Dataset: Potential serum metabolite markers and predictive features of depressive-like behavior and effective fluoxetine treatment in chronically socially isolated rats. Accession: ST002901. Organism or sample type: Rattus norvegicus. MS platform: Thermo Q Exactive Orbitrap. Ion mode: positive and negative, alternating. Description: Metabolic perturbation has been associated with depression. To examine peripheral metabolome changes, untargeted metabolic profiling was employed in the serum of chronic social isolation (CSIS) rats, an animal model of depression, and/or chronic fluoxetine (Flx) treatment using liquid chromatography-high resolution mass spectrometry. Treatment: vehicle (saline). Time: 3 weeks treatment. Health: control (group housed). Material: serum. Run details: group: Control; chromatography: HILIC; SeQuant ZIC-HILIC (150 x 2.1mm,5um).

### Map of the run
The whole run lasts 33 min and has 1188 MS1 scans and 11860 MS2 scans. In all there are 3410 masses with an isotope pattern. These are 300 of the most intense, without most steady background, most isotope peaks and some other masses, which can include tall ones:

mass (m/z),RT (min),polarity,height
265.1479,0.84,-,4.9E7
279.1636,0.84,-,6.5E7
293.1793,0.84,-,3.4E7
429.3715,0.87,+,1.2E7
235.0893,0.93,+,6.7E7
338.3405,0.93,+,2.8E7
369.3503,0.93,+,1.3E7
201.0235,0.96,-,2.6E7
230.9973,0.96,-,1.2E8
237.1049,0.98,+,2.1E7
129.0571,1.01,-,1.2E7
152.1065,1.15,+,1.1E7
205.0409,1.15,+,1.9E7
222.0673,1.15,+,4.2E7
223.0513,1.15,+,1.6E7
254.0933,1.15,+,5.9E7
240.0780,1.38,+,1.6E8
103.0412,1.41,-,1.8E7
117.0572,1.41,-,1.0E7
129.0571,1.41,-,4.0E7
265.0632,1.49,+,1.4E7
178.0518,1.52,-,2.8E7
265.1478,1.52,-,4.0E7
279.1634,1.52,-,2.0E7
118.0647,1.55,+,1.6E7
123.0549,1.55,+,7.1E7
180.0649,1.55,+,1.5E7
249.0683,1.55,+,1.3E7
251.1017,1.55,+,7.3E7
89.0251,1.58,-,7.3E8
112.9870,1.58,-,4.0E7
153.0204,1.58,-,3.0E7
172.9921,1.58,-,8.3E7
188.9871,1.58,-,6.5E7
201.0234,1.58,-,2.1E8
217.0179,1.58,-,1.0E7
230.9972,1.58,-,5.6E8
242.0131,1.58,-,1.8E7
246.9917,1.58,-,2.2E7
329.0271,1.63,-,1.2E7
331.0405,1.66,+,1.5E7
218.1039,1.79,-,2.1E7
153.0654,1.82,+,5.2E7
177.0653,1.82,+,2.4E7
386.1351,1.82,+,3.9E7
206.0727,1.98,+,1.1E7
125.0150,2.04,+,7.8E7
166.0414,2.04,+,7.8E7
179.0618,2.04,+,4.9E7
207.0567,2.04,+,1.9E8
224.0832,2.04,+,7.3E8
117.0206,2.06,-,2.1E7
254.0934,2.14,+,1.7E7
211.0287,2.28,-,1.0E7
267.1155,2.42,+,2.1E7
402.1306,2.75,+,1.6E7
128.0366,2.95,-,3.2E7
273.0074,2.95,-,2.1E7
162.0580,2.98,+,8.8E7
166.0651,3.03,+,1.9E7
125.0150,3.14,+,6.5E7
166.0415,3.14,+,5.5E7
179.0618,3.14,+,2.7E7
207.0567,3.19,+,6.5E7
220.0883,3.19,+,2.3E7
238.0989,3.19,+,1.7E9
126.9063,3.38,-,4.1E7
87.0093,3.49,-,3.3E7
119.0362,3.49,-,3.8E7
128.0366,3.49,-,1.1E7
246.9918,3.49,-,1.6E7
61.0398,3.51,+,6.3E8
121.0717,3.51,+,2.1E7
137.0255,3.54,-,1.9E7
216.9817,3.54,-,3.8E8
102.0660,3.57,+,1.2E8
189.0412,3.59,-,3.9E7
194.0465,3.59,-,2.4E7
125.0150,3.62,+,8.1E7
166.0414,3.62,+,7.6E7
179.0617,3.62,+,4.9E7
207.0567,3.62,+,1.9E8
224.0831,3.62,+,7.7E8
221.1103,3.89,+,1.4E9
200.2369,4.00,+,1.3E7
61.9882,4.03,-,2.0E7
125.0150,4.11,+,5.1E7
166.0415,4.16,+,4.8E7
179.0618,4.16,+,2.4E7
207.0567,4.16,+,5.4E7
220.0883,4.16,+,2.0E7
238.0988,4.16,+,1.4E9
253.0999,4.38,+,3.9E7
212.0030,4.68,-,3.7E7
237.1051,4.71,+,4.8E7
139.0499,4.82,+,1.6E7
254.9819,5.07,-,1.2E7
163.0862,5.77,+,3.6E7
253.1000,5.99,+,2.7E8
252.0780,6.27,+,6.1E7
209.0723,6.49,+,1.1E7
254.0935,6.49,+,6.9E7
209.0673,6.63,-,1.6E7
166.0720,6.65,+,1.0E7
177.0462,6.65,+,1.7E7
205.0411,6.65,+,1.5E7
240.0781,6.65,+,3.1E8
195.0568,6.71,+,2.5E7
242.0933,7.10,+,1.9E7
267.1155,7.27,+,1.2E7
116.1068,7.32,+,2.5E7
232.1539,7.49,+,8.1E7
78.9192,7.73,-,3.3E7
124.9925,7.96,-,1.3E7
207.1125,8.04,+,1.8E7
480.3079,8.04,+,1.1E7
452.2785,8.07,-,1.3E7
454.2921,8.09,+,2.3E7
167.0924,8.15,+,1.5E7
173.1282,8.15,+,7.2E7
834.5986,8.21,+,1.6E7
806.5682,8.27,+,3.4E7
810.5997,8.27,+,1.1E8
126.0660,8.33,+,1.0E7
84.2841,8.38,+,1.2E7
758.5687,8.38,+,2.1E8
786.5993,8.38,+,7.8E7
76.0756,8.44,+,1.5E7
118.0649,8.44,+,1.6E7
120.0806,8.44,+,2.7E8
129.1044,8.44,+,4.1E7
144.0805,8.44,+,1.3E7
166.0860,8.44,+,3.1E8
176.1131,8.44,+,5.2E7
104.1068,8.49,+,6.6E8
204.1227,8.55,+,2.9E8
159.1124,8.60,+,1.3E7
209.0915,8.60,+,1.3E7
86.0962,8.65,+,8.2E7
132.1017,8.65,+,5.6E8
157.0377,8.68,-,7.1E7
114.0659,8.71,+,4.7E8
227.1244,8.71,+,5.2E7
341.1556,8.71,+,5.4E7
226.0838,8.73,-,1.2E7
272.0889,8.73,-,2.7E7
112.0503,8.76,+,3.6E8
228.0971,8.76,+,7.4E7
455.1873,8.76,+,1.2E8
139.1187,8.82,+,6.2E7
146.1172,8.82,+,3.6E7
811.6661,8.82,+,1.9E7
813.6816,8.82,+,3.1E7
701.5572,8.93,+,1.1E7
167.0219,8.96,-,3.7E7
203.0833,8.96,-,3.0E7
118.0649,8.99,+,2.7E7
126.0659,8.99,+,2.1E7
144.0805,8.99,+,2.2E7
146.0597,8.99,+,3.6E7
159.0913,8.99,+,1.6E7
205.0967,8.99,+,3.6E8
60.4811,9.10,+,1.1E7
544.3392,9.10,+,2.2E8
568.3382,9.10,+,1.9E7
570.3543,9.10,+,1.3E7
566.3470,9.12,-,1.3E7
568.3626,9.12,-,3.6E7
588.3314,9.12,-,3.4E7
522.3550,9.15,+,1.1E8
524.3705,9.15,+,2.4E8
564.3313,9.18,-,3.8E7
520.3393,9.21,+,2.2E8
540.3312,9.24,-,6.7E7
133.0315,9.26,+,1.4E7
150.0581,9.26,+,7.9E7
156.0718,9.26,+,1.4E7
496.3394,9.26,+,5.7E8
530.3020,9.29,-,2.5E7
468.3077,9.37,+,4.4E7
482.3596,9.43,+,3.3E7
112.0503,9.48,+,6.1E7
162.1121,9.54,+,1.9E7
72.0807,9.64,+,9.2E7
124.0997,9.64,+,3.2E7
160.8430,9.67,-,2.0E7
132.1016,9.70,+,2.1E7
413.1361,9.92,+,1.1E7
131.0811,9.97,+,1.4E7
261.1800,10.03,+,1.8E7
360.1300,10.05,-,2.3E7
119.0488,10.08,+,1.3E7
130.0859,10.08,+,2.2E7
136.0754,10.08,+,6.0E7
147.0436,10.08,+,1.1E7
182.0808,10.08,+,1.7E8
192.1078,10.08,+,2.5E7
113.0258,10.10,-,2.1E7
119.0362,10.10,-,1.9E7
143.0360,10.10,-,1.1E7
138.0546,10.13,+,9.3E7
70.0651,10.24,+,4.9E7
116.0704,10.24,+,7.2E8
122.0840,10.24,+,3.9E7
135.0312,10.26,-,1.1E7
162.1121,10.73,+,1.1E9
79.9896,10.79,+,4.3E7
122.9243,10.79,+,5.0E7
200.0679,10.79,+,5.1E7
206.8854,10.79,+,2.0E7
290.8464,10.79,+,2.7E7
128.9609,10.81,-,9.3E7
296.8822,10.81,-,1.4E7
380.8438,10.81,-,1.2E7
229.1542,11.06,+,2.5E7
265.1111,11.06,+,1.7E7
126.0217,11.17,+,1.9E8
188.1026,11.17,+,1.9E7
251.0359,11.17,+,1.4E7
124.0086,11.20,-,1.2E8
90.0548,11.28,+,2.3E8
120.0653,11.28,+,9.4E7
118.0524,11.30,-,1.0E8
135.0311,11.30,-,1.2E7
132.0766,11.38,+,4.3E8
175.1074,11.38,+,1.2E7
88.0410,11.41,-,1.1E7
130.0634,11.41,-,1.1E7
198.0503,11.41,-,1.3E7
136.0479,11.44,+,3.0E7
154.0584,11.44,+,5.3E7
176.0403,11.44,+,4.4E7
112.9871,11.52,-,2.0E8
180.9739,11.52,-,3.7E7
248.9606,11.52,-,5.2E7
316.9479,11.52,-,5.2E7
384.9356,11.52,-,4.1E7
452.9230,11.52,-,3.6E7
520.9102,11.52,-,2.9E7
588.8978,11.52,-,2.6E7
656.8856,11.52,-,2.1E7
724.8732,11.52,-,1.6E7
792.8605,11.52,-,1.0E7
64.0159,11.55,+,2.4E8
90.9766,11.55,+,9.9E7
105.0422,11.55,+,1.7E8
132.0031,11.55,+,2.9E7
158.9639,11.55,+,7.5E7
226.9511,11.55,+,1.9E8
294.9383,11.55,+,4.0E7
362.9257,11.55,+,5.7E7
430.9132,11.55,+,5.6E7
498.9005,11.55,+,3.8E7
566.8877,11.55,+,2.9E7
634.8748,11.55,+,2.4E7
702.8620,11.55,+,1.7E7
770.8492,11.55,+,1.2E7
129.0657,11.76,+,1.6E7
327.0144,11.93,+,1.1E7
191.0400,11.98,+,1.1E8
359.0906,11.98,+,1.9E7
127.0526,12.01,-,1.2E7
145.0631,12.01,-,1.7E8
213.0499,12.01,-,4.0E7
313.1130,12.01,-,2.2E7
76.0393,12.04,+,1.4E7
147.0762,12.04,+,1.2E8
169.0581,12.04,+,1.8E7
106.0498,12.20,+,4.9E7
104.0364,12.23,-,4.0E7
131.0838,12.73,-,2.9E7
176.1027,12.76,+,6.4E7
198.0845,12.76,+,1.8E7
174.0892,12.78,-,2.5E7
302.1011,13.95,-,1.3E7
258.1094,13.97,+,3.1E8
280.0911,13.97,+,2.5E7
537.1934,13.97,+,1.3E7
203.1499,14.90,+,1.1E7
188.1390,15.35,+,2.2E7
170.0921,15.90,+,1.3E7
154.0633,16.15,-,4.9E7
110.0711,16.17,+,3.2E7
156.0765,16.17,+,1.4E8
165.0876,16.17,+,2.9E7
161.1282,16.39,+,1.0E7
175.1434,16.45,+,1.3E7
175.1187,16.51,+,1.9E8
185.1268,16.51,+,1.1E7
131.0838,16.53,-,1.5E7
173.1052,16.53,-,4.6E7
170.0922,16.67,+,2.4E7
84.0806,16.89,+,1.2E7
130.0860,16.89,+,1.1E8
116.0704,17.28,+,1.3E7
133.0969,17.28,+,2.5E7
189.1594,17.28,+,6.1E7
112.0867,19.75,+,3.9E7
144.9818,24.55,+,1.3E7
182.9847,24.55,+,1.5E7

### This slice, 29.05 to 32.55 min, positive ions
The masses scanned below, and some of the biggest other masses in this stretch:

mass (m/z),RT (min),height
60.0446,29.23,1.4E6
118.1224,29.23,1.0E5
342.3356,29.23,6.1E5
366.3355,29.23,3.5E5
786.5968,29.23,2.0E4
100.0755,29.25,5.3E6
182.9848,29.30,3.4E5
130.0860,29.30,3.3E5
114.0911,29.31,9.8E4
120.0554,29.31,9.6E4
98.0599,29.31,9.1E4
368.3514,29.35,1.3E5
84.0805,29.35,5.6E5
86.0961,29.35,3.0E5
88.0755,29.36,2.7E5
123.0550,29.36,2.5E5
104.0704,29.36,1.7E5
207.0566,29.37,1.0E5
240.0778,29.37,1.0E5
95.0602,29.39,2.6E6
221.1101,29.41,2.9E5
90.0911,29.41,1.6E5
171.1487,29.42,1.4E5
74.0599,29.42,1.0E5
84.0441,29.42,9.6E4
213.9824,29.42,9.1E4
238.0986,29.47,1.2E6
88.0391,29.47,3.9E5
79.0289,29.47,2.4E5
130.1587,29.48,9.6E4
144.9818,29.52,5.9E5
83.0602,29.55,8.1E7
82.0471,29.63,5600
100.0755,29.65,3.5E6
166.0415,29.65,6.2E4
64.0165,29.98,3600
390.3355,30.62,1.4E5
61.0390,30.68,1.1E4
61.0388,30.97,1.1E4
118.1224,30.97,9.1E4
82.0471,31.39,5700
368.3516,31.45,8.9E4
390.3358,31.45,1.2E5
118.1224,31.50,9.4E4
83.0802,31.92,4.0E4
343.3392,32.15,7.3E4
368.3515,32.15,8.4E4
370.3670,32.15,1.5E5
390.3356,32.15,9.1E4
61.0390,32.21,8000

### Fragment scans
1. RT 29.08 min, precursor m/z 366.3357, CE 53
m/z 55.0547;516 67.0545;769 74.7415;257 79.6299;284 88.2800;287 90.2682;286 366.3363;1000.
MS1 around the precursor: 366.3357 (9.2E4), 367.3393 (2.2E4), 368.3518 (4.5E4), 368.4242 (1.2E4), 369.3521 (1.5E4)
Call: Ion formula C23H44NO2+; adduct and structure open. A better scan would help confirm this. Confidence 0.94.
Annotated peaks:
  55.0547: C4H7+
  67.0545: C5H7+
  366.3363: precursor

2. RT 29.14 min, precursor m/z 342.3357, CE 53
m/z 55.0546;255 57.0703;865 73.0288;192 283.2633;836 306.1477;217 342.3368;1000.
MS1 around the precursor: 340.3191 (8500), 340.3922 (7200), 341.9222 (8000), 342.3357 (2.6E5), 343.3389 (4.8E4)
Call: Ion formula C21H44NO2+; adduct and structure open. Confidence 0.98.
Annotated peaks:
  55.0546: C4H7+
  57.0703: C4H9+
  73.0288: C3H5O2+
  283.2633: C18H35O2+ (loss of C3H9N)
  342.3368: precursor
Structure candidates for C21H44NO2 [M]+, most likely first:
  hexadecanoylcholine, CCCCCCCCCCCCCCCC(=O)OCC[N+](C)(C)C (0.24)
  something else (0.76)

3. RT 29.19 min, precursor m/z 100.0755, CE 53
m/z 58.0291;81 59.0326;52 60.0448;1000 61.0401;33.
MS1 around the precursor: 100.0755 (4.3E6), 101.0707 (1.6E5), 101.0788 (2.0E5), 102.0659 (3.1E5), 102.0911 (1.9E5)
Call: Ion formula C5H10NO+; adduct and structure open. Confidence 1.00.
Annotated peaks:
  58.0291: C2H4NO+ (loss of C3H6)
  60.0448: C2H6NO+ (loss of C3H4)

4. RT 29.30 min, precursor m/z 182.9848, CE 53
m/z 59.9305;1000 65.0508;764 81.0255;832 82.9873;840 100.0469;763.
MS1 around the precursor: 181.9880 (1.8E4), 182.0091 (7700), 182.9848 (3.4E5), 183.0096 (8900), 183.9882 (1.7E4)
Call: Reads as inorganic or metal-containing ion. A better scan would help confirm this. Confidence 0.78.

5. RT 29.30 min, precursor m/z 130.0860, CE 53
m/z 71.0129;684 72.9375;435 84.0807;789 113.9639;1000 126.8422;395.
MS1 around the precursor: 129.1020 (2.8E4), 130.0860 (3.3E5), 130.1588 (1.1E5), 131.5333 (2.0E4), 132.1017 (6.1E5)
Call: Ion formula C6H12NO2+; adduct and structure open.

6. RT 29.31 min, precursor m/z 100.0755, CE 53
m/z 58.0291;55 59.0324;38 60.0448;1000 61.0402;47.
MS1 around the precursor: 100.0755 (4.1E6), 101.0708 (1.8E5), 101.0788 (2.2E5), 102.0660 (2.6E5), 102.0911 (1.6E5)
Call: Ion formula C5H10NO+; adduct and structure open. Confidence 1.00.
Annotated peaks:
  58.0291: C2H4NO+ (loss of C3H6)
  60.0448: C2H6NO+ (loss of C3H4)

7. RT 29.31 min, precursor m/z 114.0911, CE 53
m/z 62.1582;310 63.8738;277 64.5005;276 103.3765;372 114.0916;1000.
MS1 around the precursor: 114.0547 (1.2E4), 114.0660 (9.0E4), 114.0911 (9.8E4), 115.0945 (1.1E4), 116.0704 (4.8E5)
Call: Ion formula probably C6H12NO+. A better scan would help confirm this. Some main peaks are unassigned, so the spectrum may be mixed. The spectrum may be mixed.

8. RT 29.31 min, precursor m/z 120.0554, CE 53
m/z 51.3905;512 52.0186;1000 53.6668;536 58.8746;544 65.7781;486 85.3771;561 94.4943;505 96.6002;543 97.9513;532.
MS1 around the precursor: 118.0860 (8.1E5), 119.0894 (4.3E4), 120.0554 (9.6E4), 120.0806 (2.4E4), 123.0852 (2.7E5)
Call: Ion formula probably C6H6N3+. A better scan would help confirm this. Some main peaks are unassigned, so the spectrum may be mixed.

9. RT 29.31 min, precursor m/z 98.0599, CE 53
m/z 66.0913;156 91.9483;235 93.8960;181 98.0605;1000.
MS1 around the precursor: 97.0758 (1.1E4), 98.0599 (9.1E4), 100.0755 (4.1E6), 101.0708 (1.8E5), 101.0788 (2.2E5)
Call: Ion formula C5H8NO+; adduct and structure open. A better scan would help confirm this.

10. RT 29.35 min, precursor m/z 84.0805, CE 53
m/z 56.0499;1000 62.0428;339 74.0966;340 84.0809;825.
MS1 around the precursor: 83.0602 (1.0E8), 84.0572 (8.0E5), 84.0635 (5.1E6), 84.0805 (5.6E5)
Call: Ion C5H10N+, likely [M+H]+ of C5H9N; structure open. Confidence 0.77. The spectrum may be mixed.
Annotated peaks:
  56.0499: C3H6N+ (loss of C2H4)
  84.0809: precursor
Structure candidates for C5H9N [M+H]+, most likely first:
  Pentanenitrile, CCCCC#N (0.17)
  2-Methylbutyronitrile, CCC(C)C#N (0.05)
  1-methyl-1-azaspiro[2.2]pentane, CN1CC12CC2 (0.04)
  something else (0.74)

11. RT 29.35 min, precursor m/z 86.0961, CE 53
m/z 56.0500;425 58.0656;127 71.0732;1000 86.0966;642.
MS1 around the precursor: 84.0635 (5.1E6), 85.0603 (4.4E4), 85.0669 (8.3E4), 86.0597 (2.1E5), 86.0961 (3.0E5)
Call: Ion formula C5H12N+; adduct and structure open. Confidence 1.00. Class: Organonitrogen compounds.
Annotated peaks:
  56.0500: C3H6N+ (loss of C2H6)
  58.0656: C3H8N+ (loss of C2H4)
  86.0966: precursor

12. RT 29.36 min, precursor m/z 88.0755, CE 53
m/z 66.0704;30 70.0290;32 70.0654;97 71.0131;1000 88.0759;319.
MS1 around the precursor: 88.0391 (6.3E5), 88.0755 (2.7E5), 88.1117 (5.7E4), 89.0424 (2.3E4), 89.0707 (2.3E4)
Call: Ion formula probably C4H10NO+. Some main peaks are unassigned, so the spectrum may be mixed. The spectrum may be mixed.

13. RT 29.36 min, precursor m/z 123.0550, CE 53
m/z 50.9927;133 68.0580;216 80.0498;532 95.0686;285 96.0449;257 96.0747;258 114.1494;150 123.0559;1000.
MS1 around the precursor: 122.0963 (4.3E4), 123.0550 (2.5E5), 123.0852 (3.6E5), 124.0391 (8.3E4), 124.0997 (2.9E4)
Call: Nicotinamide, NC(=O)c1cccnc1; C6H6N2O, [M+H]+. No standard was run. The spectrum may be mixed.

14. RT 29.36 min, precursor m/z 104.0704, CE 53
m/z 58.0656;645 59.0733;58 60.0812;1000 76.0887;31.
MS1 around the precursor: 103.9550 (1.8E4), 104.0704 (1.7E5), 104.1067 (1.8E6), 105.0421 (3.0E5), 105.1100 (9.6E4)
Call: Ion C4H10NO2+, likely [M+H]+ of C4H9NO2; structure open. Confidence 0.74. The spectrum may be mixed.
Annotated peaks:
  58.0656: C3H8N+ (loss of CH2O2)
  60.0812: C3H10N+ (loss of CO2)

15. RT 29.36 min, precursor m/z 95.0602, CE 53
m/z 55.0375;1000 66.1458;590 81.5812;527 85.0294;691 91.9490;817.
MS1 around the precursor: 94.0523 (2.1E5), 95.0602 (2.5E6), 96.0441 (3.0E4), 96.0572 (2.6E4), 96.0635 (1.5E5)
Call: Ion formula probably C5H7N2+. Some main peaks are unassigned, so the spectrum may be mixed.

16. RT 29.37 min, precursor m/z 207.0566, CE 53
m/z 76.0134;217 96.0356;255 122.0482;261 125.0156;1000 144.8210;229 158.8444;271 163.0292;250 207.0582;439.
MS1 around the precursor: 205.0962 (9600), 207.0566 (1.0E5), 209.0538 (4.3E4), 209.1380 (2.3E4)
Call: Ion formula C12H12ClO+; adduct and structure open. Another ion of the same compound would help confirm this. Some main peaks are unassigned, so the spectrum may be mixed.

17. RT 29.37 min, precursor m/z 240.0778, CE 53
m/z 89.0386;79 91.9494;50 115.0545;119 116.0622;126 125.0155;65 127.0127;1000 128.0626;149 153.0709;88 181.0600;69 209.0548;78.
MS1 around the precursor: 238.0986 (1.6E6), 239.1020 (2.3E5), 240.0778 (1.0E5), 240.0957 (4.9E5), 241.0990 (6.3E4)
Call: Ion formula probably C12H15ClNO2+. This spectrum alone may not be enough to confirm it. Some main peaks are unassigned, so the spectrum may be mixed. The spectrum may be mixed.

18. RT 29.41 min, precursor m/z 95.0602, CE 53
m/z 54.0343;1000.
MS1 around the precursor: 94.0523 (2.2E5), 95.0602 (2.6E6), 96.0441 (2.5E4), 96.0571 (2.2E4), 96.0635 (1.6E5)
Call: Ion formula C5H7N2+; adduct and structure open. Confidence 1.00.
Annotated peaks:
  54.0343: C3H4N+ (loss of C2H3N)

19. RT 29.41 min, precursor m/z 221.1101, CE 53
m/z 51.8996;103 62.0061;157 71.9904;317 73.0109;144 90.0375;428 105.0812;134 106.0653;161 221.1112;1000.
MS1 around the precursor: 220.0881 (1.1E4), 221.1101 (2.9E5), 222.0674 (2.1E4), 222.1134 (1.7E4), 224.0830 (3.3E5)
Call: Likely Xylazine, Cc1cccc(C)c1NC1=NCCCS1 or a close isomer (C12H16N2S, [M+H]+). Confidence 0.80. Class: Benzene and substituted derivatives.
Annotated peaks:
  62.0061: CH4NS+ (loss of C11H13N)
  71.9904: C2H2NS+ (loss of C10H15N)
  73.0109: C3H5S+ (loss of C9H12N2)
  90.0375: C3H8NS+ (loss of C9H9N)
  106.0653: C7H8N+ (loss of C5H9NS)
  221.1112: precursor
Structure candidates for C12H16N2S [M+H]+, most likely first:
  Xylazine, Cc1cccc(C)c1NC1=NCCCS1 (0.41)
  N-(2-ethylphenyl)-5,6-dihydro-4H-1,3-thiazin-2-amine, CCc1ccccc1NC1=NCCCS1 (0.06)
  N-(2,4-dimethylphenyl)-5,6-dihydro-4H-1,3-thiazin-2-amine, Cc1ccc(NC2=NCCCS2)c(C)c1 (0.04)
  something else (0.49)

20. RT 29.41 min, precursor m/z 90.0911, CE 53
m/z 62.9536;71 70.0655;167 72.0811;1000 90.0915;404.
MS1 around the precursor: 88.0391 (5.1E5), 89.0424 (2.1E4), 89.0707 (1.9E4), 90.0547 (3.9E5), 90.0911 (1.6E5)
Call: Ion C4H12NO+, likely [M+H]+ of C4H11NO; structure open. Confidence 0.89. Class: Organonitrogen compounds. The spectrum may be mixed.
Annotated peaks:
  72.0811: C4H10N+ (loss of H2O)
  90.0915: precursor
Structure candidates for C4H11NO [M+H]+, most likely first:
  Dimethylethanolamine, CN(C)CCO (0.41)
  2-(ethylamino)ethanol, CCNCCO (0.09)
  propan-2-yloxymethanamine, CC(C)OCN (0.03)
  something else (0.47)

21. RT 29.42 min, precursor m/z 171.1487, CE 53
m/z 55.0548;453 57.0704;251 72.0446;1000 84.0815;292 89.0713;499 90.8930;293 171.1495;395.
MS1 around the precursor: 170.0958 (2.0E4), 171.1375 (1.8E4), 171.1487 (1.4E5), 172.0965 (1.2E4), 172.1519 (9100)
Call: Ion C9H19N2O+, likely [M+H]+ of C9H18N2O; structure open. Confidence 0.97.
Annotated peaks:
  55.0548: C4H7+ (loss of C5H12N2O)
  57.0704: C4H9+ (loss of C5H10N2O)
  72.0446: C3H6NO+ (loss of C6H13N)
  84.0815: C5H10N+ (loss of C4H9NO)
  89.0713: C3H9N2O+ (loss of C6H10)
  171.1495: precursor

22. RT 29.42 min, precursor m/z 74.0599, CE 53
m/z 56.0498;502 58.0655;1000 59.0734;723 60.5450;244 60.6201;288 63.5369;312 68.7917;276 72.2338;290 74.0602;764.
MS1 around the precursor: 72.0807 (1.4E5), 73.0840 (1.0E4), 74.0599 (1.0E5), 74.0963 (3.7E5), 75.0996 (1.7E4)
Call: Ion C3H8NO+, likely [M+H]+ of C3H7NO; structure open. The spectrum may be mixed.

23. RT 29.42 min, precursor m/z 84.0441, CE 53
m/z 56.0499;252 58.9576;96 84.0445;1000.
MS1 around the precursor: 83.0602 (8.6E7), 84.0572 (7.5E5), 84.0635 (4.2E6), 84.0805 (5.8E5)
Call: Ion C4H6NO+, likely [M+H]+ of C4H5NO; structure open. Confidence 0.84. The spectrum may be mixed.
Annotated peaks:
  56.0499: C3H6N+ (loss of CO)
  84.0445: precursor

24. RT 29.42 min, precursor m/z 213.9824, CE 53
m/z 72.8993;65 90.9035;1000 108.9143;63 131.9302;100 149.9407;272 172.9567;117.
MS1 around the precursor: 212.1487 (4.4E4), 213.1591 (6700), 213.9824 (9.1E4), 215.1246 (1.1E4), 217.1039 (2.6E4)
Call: Reads as inorganic or metal-containing ion. Confidence 0.80.

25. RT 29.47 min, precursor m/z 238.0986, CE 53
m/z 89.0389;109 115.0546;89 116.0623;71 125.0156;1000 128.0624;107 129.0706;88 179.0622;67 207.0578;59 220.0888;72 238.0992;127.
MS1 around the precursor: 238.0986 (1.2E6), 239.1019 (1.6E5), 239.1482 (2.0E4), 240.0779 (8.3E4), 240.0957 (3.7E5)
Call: [M+H]+ of Ketamine (C13H16ClNO); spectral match. CNC1(c2ccccc2Cl)CCCCC1=O. (Benzene and substituted derivatives).
Annotated peaks:
  89.0389: C7H5+ (loss of C6H12ClNO)
  115.0546: C9H7+ (loss of C4H10ClNO)
  125.0156: C7H6Cl+ chlorobenzyl
  128.0624: C10H8+•
  129.0706: C10H9+ (loss of C3H8ClNO)
  238.0992: precursor

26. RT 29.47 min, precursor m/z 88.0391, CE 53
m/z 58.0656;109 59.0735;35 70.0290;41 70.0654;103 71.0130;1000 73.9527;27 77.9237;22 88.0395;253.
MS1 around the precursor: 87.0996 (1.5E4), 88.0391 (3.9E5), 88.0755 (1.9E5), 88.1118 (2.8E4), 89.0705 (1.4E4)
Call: Ion formula C3H6NO2+; adduct and structure open. Confidence 1.00.
Annotated peaks:
  70.0290: C3H4NO+ (loss of H2O)
  71.0130: C3H3O2+ (loss of NH3)
  88.0395: precursor

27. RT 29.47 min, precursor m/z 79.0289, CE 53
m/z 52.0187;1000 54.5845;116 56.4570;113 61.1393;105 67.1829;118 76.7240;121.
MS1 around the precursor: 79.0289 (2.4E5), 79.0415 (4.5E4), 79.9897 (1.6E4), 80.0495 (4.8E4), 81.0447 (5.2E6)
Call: Ion C4H3N2+, likely [M+H]+ of C4H2N2; structure open. A better scan would help confirm this. Confidence 0.89.
Annotated peaks:
  52.0187: C3H2N+ (loss of HCN)

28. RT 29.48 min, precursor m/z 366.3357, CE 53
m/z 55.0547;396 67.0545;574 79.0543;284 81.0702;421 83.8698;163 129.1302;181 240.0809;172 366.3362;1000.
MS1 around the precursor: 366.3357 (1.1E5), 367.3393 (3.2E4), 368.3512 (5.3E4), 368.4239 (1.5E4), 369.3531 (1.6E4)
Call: Ion formula C23H44NO2+; adduct and structure open. Confidence 0.99.
Annotated peaks:
  55.0547: C4H7+
  67.0545: C5H7+
  79.0543: C6H7+
  81.0702: C6H9+
  366.3362: precursor

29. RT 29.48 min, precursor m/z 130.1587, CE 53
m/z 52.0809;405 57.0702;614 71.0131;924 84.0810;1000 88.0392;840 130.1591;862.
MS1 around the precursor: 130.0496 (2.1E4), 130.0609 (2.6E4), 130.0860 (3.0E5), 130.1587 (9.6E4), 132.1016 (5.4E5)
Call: Ion formula C8H20N+; adduct and structure open. Some main peaks are unassigned, so the spectrum may be mixed. The spectrum may be mixed.

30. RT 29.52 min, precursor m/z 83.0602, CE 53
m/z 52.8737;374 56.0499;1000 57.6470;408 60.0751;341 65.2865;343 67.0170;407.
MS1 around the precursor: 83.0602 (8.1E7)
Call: Ion C4H7N2+, likely [M+H]+ of C4H6N2; structure open. Some main peaks are unassigned, so the spectrum may be mixed.

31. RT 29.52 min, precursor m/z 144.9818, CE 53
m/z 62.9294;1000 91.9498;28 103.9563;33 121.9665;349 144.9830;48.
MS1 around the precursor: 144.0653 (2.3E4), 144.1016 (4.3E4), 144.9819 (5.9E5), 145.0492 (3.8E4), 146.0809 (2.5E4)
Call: Reads as inorganic or metal-containing ion. Confidence 0.80.

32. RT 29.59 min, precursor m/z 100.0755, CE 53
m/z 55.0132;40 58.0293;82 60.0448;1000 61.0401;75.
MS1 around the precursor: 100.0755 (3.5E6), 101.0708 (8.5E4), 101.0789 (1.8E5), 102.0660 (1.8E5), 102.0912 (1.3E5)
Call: Ion formula C5H10NO+; adduct and structure open. Confidence 1.00.
Annotated peaks:
  58.0293: C2H4NO+ (loss of C3H6)
  60.0448: C2H6NO+ (loss of C3H4)

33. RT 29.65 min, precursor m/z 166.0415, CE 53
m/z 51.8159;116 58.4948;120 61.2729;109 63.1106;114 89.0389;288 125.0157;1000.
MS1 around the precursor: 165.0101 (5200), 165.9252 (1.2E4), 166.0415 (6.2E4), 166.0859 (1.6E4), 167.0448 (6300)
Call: Ion formula C9H9ClN+; adduct and structure open. Confidence 0.97. Class: Benzene and substituted derivatives. A better scan would help confirm this.
Annotated peaks:
  89.0389: C7H5+ (loss of C2H4ClN)
  125.0157: C7H6Cl+ (loss of C2H3N)

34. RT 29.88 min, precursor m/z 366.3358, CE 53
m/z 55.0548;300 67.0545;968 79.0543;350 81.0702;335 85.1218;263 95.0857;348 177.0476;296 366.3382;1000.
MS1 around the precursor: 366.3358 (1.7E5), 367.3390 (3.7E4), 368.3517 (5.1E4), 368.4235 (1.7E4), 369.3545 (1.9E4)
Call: Ion formula C23H44NO2+; adduct and structure open. Confidence 0.99.
Annotated peaks:
  55.0548: C4H7+
  67.0545: C5H7+
  79.0543: C6H7+
  81.0702: C6H9+
  95.0857: C7H11+
  366.3382: precursor

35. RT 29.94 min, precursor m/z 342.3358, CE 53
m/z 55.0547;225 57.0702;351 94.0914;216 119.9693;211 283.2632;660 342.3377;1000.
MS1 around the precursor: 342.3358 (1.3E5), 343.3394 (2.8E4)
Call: Ion formula C21H44NO2+; adduct and structure open. Confidence 0.98.
Annotated peaks:
  55.0547: C4H7+
  57.0702: C4H9+
  283.2632: C18H35O2+ (loss of C3H9N)
  342.3377: precursor
Structure candidates, most likely first:
  hexadecanoylcholine, CCCCCCCCCCCCCCCC(=O)OCC[N+](C)(C)C as [M]+ (0.24)
  cyclobutyl heptadecanoate, CCCCCCCCCCCCCCCCC(=O)OC1CCC1 as [M+NH4]+ (0.06)
  something else (0.70)

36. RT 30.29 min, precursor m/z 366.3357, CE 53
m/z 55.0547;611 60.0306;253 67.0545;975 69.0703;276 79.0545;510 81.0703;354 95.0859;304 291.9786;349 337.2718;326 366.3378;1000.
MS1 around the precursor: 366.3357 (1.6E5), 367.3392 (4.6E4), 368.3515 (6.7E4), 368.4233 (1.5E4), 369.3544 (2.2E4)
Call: Ion formula C23H44NO2+; adduct and structure open. Confidence 0.99.
Annotated peaks:
  55.0547: C4H7+
  67.0545: C5H7+
  69.0703: C5H9+
  79.0545: C6H7+
  81.0703: C6H9+
  95.0859: C7H11+
  366.3378: precursor

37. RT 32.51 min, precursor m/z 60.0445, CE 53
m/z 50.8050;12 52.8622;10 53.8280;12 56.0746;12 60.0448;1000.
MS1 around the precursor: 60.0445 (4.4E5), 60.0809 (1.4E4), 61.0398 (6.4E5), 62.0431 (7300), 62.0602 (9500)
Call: Ion formula probably C2H6NO+. Possibly formed in the source.

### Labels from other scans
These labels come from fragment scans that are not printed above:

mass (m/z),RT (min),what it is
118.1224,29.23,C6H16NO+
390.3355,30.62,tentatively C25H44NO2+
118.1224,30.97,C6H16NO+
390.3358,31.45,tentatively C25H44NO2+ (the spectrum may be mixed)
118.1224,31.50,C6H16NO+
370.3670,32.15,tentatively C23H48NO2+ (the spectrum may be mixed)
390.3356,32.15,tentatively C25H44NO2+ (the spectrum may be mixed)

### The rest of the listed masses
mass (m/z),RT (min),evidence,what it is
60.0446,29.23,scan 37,tentatively C2H6NO+
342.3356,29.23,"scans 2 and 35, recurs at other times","C21H44NO2+ (perhaps background, or a peak's tail)"
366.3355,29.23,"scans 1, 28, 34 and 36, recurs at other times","probably C23H44NO2+ (perhaps background, or a peak's tail)"
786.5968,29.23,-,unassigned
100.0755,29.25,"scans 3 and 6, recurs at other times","C5H10NO+ (perhaps background, or a peak's tail)"
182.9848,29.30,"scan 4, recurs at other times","probably an inorganic or metal-containing ion (perhaps background, or a peak's tail)"
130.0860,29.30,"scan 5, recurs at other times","probably C6H12NO2+ (perhaps background, or a peak's tail)"
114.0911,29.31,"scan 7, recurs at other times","tentatively C6H12NO+ (the spectrum may be mixed) (perhaps background, or a peak's tail)"
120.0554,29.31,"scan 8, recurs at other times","tentatively C6H6N3+ (the spectrum may be mixed) (perhaps background, or a peak's tail)"
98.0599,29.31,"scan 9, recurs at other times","probably C5H8NO+ (perhaps background, or a peak's tail)"
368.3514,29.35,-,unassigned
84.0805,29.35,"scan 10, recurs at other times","probably C5H9N [M+H]+ (the spectrum may be mixed) (perhaps background, or a peak's tail)"
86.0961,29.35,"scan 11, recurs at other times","C5H12N+ (perhaps background, or a peak's tail)"
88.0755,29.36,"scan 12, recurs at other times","tentatively C4H10NO+ (the spectrum may be mixed) (perhaps background, or a peak's tail)"
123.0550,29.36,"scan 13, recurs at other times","likely Nicotinamide, C6H6N2O [M+H]+ (the spectrum may be mixed) (perhaps background, or a peak's tail)"
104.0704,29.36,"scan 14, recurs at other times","probably C4H9NO2 [M+H]+ (the spectrum may be mixed) (perhaps background, or a peak's tail)"
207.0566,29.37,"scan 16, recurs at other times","probably C12H12ClO+ (the spectrum may be mixed) (perhaps background, or a peak's tail)"
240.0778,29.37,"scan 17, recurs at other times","tentatively C12H15ClNO2+ (the spectrum may be mixed) (perhaps background, or a peak's tail)"
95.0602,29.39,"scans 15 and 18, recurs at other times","tentatively C5H7N2+ (the spectrum may be mixed) (perhaps background, or a peak's tail)"
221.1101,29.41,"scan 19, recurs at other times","likely Xylazine or an isomer, C12H16N2S [M+H]+ (perhaps background, or a peak's tail)"
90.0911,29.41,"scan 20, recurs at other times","probably C4H11NO [M+H]+ (the spectrum may be mixed) (perhaps background, or a peak's tail)"
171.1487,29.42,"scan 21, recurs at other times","probably C9H18N2O [M+H]+ (perhaps background, or a peak's tail)"
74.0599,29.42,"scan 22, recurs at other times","probably C3H7NO [M+H]+ (the spectrum may be mixed) (perhaps background, or a peak's tail)"
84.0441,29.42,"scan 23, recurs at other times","probably C4H5NO [M+H]+ (the spectrum may be mixed) (perhaps background, or a peak's tail)"
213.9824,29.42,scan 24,probably an inorganic or metal-containing ion
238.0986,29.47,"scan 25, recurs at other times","putatively Ketamine, C13H16ClNO [M+H]+ (perhaps background, or a peak's tail)"
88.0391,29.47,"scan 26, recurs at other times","C3H6NO2+ (perhaps background, or a peak's tail)"
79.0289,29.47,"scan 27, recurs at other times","probably C4H2N2 [M+H]+ (perhaps background, or a peak's tail)"
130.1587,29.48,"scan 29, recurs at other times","probably C8H20N+ (the spectrum may be mixed) (perhaps background, or a peak's tail)"
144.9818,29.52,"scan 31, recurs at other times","probably an inorganic or metal-containing ion (perhaps background, or a peak's tail)"
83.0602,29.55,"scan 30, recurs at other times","probably C4H6N2 [M+H]+ (the spectrum may be mixed) (perhaps background, or a peak's tail)"
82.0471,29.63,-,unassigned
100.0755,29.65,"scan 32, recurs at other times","C5H10NO+ (perhaps background, or a peak's tail)"
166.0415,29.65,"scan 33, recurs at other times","probably C9H9ClN+ (perhaps background, or a peak's tail)"
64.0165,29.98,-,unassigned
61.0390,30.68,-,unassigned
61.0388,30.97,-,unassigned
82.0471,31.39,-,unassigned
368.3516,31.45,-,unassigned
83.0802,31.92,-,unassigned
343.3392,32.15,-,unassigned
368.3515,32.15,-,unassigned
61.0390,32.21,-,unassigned